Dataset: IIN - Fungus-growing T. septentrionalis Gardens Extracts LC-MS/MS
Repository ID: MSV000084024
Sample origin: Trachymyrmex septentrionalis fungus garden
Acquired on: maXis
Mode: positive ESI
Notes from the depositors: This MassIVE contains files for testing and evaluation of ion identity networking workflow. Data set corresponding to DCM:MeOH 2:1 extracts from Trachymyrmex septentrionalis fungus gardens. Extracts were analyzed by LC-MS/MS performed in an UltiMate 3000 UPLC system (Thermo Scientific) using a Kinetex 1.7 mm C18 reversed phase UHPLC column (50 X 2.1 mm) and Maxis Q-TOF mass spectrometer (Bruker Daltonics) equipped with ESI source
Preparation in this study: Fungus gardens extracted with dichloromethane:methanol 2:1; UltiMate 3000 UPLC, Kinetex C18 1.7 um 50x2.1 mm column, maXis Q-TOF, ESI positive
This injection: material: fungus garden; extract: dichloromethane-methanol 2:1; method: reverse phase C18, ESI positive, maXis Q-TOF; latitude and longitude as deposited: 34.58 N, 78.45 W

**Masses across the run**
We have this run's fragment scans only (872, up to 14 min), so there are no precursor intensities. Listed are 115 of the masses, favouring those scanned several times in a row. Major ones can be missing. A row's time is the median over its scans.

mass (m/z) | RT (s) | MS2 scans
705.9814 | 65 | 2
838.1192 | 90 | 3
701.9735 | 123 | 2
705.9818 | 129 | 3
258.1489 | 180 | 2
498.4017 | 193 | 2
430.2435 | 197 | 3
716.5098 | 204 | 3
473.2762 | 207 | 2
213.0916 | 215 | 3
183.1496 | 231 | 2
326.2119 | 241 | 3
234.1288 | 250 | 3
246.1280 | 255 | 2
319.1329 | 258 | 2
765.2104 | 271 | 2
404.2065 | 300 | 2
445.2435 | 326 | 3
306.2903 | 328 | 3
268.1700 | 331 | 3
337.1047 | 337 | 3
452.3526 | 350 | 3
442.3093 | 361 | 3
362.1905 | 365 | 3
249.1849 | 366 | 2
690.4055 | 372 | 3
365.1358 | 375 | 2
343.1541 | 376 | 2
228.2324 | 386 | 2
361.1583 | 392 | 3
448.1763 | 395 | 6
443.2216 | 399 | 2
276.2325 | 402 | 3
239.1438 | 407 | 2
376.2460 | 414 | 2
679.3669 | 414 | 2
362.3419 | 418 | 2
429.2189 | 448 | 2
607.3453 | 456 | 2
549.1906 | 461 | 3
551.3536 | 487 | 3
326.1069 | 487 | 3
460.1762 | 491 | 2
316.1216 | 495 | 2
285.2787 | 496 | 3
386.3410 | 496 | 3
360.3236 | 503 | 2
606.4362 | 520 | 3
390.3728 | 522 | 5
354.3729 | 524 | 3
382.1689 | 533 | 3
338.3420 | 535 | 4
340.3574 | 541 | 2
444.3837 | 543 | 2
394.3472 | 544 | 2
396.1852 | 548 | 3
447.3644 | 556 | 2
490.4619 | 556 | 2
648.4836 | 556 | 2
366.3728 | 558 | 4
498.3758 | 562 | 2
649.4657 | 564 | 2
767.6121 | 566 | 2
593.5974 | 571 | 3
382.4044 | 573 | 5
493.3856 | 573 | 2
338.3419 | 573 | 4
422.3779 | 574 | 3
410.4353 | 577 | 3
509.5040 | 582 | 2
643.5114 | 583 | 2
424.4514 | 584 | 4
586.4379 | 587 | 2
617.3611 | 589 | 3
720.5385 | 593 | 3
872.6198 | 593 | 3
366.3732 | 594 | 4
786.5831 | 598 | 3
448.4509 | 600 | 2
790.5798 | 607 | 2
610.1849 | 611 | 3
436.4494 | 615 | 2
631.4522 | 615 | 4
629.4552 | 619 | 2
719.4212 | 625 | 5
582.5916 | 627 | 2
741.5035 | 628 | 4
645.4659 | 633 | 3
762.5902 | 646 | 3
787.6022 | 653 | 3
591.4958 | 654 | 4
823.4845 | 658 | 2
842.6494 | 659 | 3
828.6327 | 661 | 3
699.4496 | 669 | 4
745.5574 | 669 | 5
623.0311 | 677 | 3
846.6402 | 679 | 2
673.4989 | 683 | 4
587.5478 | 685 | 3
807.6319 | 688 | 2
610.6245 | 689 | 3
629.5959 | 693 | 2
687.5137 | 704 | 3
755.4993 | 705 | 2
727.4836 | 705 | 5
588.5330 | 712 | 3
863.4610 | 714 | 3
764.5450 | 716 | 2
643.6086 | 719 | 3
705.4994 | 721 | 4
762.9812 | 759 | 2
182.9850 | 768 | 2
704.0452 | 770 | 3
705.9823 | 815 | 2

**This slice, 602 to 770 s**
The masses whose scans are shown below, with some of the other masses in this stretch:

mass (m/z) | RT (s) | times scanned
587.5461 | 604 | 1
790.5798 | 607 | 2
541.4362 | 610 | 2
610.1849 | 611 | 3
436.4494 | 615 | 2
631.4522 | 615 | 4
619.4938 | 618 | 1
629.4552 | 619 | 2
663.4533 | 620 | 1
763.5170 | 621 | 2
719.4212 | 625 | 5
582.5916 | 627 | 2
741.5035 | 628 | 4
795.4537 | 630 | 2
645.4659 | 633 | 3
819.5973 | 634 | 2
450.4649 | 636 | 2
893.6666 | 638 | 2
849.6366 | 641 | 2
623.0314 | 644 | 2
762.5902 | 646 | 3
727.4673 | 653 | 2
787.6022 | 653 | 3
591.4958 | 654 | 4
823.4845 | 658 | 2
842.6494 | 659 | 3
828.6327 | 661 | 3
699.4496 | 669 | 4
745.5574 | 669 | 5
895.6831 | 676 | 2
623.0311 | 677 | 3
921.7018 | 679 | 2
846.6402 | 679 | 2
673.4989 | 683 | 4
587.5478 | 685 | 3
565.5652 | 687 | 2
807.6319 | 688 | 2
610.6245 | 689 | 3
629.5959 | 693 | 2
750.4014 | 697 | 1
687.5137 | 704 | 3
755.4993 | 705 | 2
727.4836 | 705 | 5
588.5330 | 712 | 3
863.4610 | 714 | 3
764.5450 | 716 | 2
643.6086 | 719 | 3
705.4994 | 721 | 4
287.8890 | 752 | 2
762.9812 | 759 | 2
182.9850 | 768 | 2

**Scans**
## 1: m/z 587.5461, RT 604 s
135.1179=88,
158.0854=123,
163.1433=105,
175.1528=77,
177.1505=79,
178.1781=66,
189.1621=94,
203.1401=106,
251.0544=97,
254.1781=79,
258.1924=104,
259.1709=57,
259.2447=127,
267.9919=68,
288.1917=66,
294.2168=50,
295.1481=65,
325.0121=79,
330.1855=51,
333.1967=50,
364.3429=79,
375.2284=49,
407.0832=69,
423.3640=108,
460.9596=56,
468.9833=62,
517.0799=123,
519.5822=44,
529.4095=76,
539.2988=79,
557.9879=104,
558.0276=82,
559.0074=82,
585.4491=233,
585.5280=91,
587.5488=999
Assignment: By mass alone: 163.1433 C7H19N2O2+, 135.1179 C10H15+. No formula scored well. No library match.

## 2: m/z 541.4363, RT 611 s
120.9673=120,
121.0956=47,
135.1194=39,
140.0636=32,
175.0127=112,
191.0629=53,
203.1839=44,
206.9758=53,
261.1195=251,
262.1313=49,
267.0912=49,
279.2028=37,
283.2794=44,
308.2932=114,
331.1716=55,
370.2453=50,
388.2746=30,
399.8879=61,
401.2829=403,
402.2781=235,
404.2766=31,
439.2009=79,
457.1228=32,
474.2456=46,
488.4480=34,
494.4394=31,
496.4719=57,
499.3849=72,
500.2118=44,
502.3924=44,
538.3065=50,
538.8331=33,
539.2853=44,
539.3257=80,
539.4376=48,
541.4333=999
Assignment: Best ion formula, uncertain: C30H63NaO4P+. This ion alone may not settle the call.

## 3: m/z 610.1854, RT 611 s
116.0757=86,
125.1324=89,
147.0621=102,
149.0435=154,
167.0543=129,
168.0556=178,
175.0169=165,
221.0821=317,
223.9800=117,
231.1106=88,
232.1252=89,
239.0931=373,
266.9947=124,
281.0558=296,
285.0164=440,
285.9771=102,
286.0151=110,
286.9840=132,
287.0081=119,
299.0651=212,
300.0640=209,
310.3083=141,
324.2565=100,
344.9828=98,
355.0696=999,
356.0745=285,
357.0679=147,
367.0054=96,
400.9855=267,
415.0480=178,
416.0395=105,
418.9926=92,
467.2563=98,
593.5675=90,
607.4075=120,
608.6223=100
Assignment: Reads as siloxane background ion. A better scan would help confirm this. Confidence 0.93.

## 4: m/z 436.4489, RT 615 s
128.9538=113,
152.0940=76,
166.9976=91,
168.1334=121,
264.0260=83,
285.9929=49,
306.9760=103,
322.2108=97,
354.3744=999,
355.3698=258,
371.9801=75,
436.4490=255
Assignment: Best ion formula, uncertain: C29H58NO+. A better scan would help confirm this. Confidence 0.79.
Fragment ions: 436.4490 = C29H58NO+ (precursor); 354.3744 = C23H48NO+ (loss of C6H10)

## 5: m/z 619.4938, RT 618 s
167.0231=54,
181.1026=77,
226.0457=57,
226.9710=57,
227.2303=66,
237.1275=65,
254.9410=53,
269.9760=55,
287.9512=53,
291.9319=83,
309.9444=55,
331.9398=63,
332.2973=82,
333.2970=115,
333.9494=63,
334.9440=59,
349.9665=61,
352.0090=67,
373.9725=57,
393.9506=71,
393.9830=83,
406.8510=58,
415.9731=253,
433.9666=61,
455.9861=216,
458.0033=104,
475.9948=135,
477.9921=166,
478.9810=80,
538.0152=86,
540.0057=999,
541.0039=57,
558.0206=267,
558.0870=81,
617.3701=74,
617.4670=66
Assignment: Best ion formula, uncertain: C36H68NaO6+. The call may need more than this one scan. Much of the strong signal is not assigned to this ion.

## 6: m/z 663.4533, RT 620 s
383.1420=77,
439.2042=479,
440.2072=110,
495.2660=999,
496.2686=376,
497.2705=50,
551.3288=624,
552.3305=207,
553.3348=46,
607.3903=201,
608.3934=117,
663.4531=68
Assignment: Putatively Tris(2,4-di-tert-butylphenyl)phosphate (C42H63O4P, [M+H]+): CC(C)(C)c1ccc(OP(=O)(Oc2ccc(C(C)(C)C)cc2C(C)(C)C)Oc2ccc(C(C)(C)C)cc2C(C)(C)C)c(C(C)(C)C)c1.
Fragment ions: 663.4531 = C42H64O4P+ (precursor); 607.3903 = C38H56O4P+ (loss of C4H8); 551.3288 = C34H48O4P+; 495.2660 = C30H40O4P+; 439.2042 = C26H32O4P+; 383.1420 = C22H24O4P+

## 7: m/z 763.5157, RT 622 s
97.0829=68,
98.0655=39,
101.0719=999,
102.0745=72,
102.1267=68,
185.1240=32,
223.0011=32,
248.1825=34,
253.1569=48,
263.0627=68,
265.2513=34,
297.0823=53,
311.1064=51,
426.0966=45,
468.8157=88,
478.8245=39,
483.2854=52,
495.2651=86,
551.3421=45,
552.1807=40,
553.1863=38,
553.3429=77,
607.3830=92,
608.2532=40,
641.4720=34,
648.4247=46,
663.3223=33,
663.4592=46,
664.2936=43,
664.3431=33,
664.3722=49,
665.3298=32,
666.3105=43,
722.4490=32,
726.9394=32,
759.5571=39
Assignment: By mass alone: 102.1267 C6H16N+, 101.0719 C4H9N2O+. No formula scored well. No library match.

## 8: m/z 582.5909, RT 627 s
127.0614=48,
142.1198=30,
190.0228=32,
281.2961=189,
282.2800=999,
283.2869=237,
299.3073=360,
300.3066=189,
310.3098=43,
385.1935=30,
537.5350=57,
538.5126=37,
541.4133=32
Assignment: [M+NH4]+ of C36H72N2O2; a weak lead is N-[2-(hexadecanoylamino)ethyl]octadecanamide, CCCCCCCCCCCCCCCCCC(=O)NCCNC(=O)CCCCCCCCCCCCCCC or something close to it. Confidence 0.55.
Fragment ions: 537.5350 = C34H69N2O2+ (loss of C2H7N); 310.3098 = C20H40NO+; 299.3073 = C18H39N2O+; 282.2800 = C18H36NO+; 281.2961 = C18H37N2+

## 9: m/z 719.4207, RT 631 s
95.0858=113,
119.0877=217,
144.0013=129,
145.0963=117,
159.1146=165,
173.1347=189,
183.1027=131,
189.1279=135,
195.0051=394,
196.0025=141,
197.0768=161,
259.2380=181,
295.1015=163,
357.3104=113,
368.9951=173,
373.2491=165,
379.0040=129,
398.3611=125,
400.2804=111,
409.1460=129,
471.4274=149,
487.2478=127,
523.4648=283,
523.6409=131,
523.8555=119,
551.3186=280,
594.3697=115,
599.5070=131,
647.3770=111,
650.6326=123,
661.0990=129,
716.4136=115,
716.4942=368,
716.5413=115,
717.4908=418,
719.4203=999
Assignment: By mass alone: 145.0963 C6H13N2O2+, 95.0858 C7H11+. No formula scored well. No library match.

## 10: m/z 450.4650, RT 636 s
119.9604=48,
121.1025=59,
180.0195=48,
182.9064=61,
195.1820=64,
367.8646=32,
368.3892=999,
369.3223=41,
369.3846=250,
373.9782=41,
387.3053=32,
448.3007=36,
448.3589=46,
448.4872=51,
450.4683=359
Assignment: C30H60NO+; most likely C30H59NO as [M+H]+. No structure assigned. Confidence 0.80. Class: Fatty Acyls. A better scan would help confirm this.
Fragment ions: 450.4683 = C30H60NO+ (precursor); 368.3892 = C24H50NO+ (loss of C6H10)
Candidates for C30H59NO [M+H]+, with the chance of each: 18% CCCCCCCCCCCCCCCCCCCCCCCC(=O)NC1CCCCC1 (in silico); 82% not listed

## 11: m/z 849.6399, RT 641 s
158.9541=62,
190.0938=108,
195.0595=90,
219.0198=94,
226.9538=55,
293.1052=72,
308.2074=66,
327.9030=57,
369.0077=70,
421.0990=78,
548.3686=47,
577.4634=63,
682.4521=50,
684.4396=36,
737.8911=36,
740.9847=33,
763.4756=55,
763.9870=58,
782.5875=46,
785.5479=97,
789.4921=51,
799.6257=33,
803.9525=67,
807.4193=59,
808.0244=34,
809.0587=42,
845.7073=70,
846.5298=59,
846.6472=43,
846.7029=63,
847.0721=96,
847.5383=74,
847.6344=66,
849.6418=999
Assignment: Best ion formula, uncertain: C48H90NaO10+. This ion alone may not settle the call.

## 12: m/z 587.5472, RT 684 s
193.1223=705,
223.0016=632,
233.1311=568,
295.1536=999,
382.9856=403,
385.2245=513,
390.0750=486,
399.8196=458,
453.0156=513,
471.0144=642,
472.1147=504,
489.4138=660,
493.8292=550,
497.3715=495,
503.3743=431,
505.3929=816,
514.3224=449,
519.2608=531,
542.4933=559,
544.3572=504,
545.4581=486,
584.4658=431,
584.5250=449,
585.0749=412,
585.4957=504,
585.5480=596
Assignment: Best ion formula, uncertain: C36H72N2NaO2+. This ion alone may not settle the call.

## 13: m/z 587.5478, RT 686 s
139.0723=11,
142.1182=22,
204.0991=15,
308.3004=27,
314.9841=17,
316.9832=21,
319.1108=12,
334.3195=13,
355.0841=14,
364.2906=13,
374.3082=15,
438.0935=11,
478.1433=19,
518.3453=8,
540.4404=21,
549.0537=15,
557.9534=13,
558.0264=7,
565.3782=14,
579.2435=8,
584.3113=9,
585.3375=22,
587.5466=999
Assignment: Best ion formula, uncertain: C36H72N2NaO2+. This ion alone may not settle the call.

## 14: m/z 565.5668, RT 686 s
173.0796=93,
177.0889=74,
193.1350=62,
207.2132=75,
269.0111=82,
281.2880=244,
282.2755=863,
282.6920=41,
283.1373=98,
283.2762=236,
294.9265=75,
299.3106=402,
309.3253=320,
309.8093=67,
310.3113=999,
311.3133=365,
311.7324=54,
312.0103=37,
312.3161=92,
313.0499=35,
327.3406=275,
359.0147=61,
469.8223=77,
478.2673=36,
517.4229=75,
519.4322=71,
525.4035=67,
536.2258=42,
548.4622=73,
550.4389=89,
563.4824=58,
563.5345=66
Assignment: Best ion formula, uncertain: C36H73N2O2+. Much of the strong signal is not assigned to this ion.

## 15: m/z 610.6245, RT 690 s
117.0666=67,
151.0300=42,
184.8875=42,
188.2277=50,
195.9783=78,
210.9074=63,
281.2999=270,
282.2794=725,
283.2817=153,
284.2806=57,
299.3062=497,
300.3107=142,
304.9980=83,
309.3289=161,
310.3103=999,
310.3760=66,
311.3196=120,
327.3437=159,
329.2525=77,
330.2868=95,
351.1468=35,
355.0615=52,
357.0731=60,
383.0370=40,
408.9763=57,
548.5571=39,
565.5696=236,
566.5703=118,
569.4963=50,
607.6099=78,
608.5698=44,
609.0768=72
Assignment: Neutral losses: C2H7N to 565.5696. Ranked ion formulas (unconfirmed): C38H80N3O2+ 0.36. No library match.

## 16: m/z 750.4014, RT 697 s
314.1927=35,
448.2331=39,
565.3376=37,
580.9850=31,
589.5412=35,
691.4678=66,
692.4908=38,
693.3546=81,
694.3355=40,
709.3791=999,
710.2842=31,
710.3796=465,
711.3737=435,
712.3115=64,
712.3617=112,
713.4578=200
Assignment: Ranked ion formulas (unconfirmed): C46H56NO8+ 0.11. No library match.

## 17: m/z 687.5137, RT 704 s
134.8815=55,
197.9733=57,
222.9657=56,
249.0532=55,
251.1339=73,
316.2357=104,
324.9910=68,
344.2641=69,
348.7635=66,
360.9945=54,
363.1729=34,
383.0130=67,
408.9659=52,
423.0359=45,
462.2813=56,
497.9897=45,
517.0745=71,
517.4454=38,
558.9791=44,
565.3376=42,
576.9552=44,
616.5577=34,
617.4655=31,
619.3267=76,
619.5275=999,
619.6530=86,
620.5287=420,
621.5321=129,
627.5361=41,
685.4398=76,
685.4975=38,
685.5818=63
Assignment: Reads as inorganic or metal-containing ion. A better scan would help confirm this. Confidence 0.71.

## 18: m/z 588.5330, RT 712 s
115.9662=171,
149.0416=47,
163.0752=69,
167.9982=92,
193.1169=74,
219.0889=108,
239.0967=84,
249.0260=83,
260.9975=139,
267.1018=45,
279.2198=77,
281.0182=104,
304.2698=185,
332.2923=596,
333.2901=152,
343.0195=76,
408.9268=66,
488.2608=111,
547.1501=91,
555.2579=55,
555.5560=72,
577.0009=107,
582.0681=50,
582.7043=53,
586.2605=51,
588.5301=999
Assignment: Best ion formula, uncertain: C36H71NNaO3+. This ion alone may not settle the call.

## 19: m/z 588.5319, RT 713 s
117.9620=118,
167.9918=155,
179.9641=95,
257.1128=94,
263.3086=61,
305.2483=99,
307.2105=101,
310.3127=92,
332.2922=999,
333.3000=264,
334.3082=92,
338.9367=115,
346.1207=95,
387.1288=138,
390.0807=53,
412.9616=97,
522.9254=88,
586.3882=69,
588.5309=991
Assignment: Composition C36H71NNaO3+; not identified further. This ion alone may not settle the call. Confidence 0.90.
Fragment ions: 588.5309 = C36H71NNaO3+ (precursor); 332.2922 = C20H39NNaO+; 310.3127 = C20H40NO+; 305.2483 = C20H33O2+

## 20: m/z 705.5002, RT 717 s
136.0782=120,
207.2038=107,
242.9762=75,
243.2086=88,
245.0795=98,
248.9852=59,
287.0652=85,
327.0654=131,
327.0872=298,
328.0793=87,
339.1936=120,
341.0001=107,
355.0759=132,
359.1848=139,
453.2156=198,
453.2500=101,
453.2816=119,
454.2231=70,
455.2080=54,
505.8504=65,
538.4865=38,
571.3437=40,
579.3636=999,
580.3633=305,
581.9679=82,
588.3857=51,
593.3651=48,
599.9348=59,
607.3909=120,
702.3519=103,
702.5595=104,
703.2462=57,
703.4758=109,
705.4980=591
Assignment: Best ion formula, uncertain: C45H70O4P+. A better scan would help confirm this.

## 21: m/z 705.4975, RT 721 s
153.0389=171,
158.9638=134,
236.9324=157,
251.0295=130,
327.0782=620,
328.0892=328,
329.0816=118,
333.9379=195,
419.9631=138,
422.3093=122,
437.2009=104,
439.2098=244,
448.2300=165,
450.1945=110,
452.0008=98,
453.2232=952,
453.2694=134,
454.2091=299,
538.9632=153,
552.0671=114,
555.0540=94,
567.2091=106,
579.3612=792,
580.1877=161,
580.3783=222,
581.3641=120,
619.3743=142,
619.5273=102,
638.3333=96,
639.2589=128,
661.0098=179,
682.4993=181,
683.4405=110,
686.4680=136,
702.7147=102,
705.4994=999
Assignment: Best ion formula, uncertain: C45H70O4P+. A better scan would help confirm this.

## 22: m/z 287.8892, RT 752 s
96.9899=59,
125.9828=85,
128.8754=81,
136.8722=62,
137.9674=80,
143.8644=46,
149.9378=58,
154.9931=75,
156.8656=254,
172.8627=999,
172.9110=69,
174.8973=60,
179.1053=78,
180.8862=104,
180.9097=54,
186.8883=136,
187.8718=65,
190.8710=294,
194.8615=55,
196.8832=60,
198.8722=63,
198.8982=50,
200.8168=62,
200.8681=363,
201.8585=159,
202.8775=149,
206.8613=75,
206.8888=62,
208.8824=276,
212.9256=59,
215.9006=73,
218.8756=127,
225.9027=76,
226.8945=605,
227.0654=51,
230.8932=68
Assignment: Best ion formula, uncertain: C4H5Cl2KNO5S+. A better scan would help confirm this. Much of the strong signal is not assigned to this ion.

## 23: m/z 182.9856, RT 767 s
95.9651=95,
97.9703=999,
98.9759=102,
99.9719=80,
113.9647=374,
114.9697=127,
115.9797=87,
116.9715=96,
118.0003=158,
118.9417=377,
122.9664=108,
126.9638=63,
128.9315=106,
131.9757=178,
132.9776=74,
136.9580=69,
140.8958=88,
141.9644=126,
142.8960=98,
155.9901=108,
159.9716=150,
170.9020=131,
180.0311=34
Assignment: Reads as inorganic or metal-containing ion. A better scan would help confirm this. Confidence 0.78.

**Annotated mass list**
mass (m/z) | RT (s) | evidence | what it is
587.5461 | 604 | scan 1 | not assigned
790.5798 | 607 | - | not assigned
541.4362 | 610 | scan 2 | tentatively C30H63NaO4P+
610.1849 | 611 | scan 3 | probably a siloxane background ion
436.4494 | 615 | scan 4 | tentatively C29H58NO+
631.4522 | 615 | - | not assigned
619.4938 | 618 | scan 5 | tentatively C36H68NaO6+ (the spectrum may be mixed)
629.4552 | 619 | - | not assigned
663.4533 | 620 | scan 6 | putatively Tris(2,4-di-tert-butylphenyl)phosphate, C42H63O4P [M+H]+, usually a lab contaminant
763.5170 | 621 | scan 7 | not assigned
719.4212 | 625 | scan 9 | not assigned
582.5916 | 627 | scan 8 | tentatively N-[2-(hexadecanoylamino)ethyl]octadecanamide or an isomer, C36H72N2O2 [M+NH4]+, usually a lab contaminant
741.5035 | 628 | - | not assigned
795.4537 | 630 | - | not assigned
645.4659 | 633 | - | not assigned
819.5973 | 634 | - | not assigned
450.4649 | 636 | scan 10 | probably C30H59NO [M+H]+
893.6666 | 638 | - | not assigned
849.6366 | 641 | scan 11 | tentatively C48H90NaO10+
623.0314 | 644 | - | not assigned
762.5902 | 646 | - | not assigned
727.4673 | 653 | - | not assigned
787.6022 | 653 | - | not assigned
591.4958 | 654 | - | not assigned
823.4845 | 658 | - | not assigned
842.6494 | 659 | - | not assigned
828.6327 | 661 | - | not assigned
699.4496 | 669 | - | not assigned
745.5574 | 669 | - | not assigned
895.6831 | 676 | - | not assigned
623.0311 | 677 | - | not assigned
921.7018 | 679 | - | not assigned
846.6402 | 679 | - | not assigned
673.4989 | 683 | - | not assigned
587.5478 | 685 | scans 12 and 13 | tentatively C36H72N2NaO2+
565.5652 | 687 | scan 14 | tentatively C36H73N2O2+ (the spectrum may be mixed)
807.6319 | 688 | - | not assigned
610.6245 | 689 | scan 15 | not assigned
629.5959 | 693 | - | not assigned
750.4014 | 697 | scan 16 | not assigned
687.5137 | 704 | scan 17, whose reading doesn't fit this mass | not assigned
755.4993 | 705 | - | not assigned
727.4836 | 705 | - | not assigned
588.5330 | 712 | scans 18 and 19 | tentatively C36H71NNaO3+
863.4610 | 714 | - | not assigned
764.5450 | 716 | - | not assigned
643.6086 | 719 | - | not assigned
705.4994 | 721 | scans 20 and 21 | tentatively C45H70O4P+
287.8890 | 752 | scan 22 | tentatively C4H5Cl2KNO5S+ (the spectrum may be mixed)
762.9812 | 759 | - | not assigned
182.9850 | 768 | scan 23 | probably an inorganic or metal-containing ion